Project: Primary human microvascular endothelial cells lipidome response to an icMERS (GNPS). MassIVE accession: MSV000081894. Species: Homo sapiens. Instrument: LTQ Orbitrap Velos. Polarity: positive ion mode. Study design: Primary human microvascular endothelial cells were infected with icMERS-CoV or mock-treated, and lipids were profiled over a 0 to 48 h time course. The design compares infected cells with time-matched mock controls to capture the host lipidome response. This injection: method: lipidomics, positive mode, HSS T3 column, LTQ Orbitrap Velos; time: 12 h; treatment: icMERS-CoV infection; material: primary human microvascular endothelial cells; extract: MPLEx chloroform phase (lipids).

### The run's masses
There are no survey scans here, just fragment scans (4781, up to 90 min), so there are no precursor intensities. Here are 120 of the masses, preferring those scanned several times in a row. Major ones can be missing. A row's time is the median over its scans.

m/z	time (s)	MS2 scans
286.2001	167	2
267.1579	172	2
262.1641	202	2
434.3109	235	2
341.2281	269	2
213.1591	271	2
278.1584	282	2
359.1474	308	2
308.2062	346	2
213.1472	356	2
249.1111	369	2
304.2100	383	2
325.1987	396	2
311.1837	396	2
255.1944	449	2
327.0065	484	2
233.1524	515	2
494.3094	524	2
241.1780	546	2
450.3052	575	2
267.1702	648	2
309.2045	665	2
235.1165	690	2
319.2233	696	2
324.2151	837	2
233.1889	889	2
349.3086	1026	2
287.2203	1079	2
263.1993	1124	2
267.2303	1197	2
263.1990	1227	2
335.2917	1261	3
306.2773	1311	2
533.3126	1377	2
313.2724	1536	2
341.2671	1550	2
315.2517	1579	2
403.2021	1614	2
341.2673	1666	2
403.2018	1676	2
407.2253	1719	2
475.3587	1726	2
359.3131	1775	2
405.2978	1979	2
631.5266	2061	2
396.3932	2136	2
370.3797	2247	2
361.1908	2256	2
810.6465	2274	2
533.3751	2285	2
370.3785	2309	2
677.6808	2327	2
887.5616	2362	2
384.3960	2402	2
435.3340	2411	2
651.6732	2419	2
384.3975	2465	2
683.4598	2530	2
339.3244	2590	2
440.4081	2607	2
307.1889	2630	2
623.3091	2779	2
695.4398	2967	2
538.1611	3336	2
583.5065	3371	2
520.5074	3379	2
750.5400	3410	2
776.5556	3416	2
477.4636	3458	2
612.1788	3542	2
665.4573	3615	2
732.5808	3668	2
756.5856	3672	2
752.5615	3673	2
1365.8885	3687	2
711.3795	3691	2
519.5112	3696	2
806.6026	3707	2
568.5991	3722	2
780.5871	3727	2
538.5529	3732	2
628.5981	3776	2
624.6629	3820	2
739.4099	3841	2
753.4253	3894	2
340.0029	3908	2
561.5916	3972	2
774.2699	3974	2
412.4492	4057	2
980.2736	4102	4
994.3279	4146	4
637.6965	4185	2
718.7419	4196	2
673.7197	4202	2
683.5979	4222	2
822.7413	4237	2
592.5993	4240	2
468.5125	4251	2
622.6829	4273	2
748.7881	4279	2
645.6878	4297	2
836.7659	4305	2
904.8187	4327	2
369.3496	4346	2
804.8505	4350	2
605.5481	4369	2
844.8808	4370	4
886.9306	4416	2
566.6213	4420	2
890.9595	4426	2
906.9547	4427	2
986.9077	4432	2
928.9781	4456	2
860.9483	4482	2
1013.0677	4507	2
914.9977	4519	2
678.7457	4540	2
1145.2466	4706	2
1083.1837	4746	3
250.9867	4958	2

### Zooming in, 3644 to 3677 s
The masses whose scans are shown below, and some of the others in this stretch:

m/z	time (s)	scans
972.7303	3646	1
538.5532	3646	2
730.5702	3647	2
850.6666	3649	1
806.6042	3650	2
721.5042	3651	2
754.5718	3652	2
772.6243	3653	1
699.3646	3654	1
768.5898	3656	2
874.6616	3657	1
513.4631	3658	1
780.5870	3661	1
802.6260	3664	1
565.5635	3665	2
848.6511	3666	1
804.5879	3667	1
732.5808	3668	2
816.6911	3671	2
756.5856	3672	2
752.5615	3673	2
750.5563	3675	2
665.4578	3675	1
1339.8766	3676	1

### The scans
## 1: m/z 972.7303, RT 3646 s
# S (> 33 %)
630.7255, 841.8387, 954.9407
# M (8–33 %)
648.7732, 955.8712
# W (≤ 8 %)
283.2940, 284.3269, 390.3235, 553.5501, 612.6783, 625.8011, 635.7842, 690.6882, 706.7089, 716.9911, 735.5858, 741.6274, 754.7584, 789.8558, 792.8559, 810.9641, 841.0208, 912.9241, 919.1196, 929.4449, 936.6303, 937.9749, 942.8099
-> Ion formula probably C54H102NO13+. This scan alone may not settle the call. Much of the strong signal is not assigned to this ion.

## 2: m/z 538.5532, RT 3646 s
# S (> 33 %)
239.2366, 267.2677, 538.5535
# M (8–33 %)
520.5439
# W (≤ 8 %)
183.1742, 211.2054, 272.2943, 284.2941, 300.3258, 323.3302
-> Likely formula C35H71NO2 ([M+H]+, ion C35H72NO2+).
Peak formulas, by exact mass: 183.1742 C12H23O+; 239.2366 C16H31O+; 267.2677 C18H35O+; 272.2943 C17H38NO+; 284.2941 C18H38NO+; 300.3258 C19H42NO+; 323.3302 C22H43O+; 520.5439 C35H70NO+ (H2O lost); 538.5535 precursor

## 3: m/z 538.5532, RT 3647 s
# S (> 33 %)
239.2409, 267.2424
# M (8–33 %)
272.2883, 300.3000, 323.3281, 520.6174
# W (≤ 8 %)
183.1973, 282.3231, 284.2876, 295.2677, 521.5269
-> Ion formula C35H72NO2+; adduct and structure open. This scan alone may not settle the call. Much of the strong signal is not assigned to this ion.

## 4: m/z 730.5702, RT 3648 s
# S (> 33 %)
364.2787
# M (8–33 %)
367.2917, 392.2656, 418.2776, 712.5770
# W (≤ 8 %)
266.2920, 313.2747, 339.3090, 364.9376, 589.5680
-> Ion formula C41H81NO7P+; adduct and structure open. This scan alone may not settle the call.

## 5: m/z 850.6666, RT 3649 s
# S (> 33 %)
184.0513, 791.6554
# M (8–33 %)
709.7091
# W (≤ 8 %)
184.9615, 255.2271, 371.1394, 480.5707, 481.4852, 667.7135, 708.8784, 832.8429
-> Ion formula probably C50H93NO7P+. This scan alone may not settle the call.
Peak formulas, by exact mass: 709.7091 C49H91NO+•; 791.6554 C48H90NO5P+•

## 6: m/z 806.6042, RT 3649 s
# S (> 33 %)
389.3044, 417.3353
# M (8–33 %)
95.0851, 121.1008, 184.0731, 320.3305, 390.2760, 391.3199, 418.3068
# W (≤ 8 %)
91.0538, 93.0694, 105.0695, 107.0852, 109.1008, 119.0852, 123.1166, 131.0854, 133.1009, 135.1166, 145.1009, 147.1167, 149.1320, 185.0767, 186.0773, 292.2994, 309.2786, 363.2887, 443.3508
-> Ion formula C47H85NO7P+; adduct and structure open.
Peak formulas, by exact mass: 91.0538 C7H7+; 93.0694 C7H9+; 95.0851 C7H11+; 105.0695 C8H9+; 107.0852 C8H11+; 109.1008 C8H13+; 119.0852 C9H11+; 121.1008 C9H13+; 133.1009 C10H13+; 135.1166 C10H15+; 184.0731 C5H15NO4P+; 292.2994 C20H38N+; 320.3305 C22H42N+; 389.3044 C25H41O3+; 391.3199 C25H43O3+; 417.3353 C27H45O3+

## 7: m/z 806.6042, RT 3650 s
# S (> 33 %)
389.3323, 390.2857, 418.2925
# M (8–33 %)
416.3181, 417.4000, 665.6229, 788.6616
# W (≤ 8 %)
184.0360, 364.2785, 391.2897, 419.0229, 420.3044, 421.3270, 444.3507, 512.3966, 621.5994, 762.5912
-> Ion formula C47H85NO7P+; adduct and structure open. This scan alone may not settle the call.
Peak formulas, by exact mass: 418.2925 C25H40NO4+; 665.6229 C46H81O2+

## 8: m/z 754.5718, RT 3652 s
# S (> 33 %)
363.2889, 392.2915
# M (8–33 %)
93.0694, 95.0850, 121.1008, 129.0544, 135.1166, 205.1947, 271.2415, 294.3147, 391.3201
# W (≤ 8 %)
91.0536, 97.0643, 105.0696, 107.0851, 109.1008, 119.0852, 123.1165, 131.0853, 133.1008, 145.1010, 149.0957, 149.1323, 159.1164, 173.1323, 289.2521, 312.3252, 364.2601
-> Ion formula C43H81NO7P+; adduct and structure open.
Peak formulas, by exact mass: 93.0694 C7H9+; 95.0850 C7H11+; 107.0851 C8H11+; 109.1008 C8H13+; 119.0852 C9H11+; 121.1008 C9H13+; 123.1165 C9H15+; 129.0544 C6H9O3+; 131.0853 C10H11+; 135.1166 C10H15+; 145.1010 C11H13+; 159.1164 C12H15+; 205.1947 C15H25+; 271.2415 C20H31+; 289.2521 C20H33O+; 294.3147 C20H40N+; 363.2889 C23H39O3+; 391.3201 C25H43O3+

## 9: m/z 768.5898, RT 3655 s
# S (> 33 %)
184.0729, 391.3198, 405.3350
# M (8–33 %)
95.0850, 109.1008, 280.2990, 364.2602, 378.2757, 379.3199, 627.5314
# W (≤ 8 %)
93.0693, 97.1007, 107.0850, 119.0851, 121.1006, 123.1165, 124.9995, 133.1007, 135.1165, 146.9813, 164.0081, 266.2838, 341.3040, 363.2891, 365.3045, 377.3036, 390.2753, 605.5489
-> Ion formula probably C44H83NO7P+. Likely class: Glycerophospholipids.
Peak formulas, by exact mass: 93.0693 C7H9+; 95.0850 C7H11+; 97.1007 C7H13+; 107.0850 C8H11+; 109.1008 C8H13+; 121.1006 C9H13+; 123.1165 C9H15+; 135.1165 C10H15+; 184.0729 C5H15NO4P+; 266.2838 C18H36N+; 280.2990 C19H38N+; 341.3040 C21H41O3+; 363.2891 C23H39O3+; 364.2602 C18H39NO4P+; 365.3045 C23H41O3+; 377.3036 C24H41O3+; 378.2757 C19H41NO4P+; 379.3199 C24H43O3+; 391.3198 C25H43O3+; 405.3350 C26H45O3+; 627.5314 C41H71O4+

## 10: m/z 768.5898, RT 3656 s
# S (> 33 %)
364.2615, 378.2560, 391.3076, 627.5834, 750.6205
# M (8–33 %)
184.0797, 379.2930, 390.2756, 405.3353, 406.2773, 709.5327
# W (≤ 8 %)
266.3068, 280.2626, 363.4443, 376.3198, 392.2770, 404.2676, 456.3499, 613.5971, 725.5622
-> Ion formula probably C44H83NO7P+. This scan alone may not settle the call.
Peak formulas, by exact mass: 390.2756 C20H41NO4P+; 391.3076 C24H41NO3+•; 392.2770 C23H38NO4+; 405.3353 C26H45O3+; 627.5834 C39H80O3P+

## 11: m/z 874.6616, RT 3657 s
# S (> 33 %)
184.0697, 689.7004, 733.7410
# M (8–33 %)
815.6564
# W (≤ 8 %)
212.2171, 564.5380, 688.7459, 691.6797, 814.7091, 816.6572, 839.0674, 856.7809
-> Ion formula probably C52H93NO7P+. This scan alone may not settle the call.

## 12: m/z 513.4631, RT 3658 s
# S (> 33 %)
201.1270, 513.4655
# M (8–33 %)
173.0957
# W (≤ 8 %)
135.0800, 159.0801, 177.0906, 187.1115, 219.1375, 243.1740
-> Formula candidates: C35H61O2+, score 0.90. If right, neutral C35H60O2, [M+H]+. Assuming C35H61O2+: assigned ions: 243.1740 C17H23O+, 219.1375 C14H19O2+, 201.1270 C14H17O+, 187.1115 C13H15O+, 173.0957 C12H13O+.

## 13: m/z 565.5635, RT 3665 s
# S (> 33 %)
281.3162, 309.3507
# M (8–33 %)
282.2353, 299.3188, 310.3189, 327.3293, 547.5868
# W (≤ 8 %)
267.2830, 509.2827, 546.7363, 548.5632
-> Ion formula C36H73N2O2+; adduct and structure open. This scan alone may not settle the call. Much of the strong signal is not assigned to this ion.

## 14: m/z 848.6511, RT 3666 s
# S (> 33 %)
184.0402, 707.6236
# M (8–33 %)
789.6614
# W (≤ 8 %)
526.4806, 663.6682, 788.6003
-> Ion formula probably C50H91NO7P+. This scan alone may not settle the call.

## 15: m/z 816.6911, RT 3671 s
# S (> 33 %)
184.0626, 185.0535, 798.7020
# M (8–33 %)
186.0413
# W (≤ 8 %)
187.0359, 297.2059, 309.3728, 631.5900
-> A weak lead: SM 41:2;O2, C46H91N2O6P, [M+NH4]+. This scan alone may not settle the call.
Peak formulas, by exact mass: 631.5900 C37H80N2O3P+

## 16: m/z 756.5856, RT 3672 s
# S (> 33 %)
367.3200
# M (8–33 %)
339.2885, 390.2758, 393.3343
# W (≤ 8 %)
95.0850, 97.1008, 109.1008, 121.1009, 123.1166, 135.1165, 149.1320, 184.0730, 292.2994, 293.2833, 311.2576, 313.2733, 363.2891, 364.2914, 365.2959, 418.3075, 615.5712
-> Ion formula C43H83NO7P+; adduct and structure open.
Peak formulas, by exact mass: 95.0850 C7H11+; 184.0730 C5H15NO4P+; 292.2994 C20H38N+; 339.2885 C21H39O3+; 367.3200 C23H43O3+; 393.3343 C25H45O3+

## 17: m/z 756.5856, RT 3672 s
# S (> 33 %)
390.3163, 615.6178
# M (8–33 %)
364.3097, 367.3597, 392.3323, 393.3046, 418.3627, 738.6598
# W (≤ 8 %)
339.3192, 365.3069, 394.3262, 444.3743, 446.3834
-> Ion formula C43H83NO7P+; adduct and structure open. This scan alone may not settle the call.

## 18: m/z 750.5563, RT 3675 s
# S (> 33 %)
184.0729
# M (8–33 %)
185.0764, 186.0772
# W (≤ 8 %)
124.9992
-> A weak lead: PS O-34:0, C40H80NO9P, [M+H]+. This scan alone may not settle the call.
Peak formulas, by exact mass: 184.0729 C5H15NO4P+

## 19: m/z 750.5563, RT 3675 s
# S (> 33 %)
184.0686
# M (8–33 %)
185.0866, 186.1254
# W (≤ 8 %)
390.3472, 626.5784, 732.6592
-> Ion formula probably C40H81NO9P+. This scan alone may not settle the call. Much of the strong signal is not assigned to this ion.

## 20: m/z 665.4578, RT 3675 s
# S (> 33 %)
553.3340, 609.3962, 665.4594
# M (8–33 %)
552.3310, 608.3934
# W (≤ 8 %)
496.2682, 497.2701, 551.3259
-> Ion formula probably C42H64O4P+. What was isolated is the M+2 isotope of that ion.

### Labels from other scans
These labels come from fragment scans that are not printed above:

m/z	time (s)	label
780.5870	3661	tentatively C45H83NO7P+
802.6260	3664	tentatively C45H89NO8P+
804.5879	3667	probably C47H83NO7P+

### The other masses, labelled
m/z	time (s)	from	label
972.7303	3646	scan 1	tentatively C54H102NO13+ (the spectrum may be mixed)
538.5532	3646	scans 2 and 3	probably C35H71NO2 [M+H]+
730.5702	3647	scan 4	probably C41H81NO7P+
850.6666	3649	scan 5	tentatively C50H93NO7P+
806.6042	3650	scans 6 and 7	C47H85NO7P+
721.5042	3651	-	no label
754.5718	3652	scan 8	C43H81NO7P+
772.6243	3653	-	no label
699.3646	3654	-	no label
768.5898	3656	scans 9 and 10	tentatively C44H83NO7P+
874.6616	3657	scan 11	tentatively C52H93NO7P+
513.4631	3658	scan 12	no label
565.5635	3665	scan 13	probably C36H73N2O2+ (the spectrum may be mixed)
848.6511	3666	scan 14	tentatively C50H91NO7P+
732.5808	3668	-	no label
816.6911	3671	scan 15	tentatively SM 41:2;O2, C46H91N2O6P [M+NH4]+
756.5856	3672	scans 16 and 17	C43H83NO7P+
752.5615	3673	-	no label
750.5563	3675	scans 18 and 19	tentatively PS O-34:0, C40H80NO9P [M+H]+
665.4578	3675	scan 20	perhaps an isotope peak of C42H64O4P+
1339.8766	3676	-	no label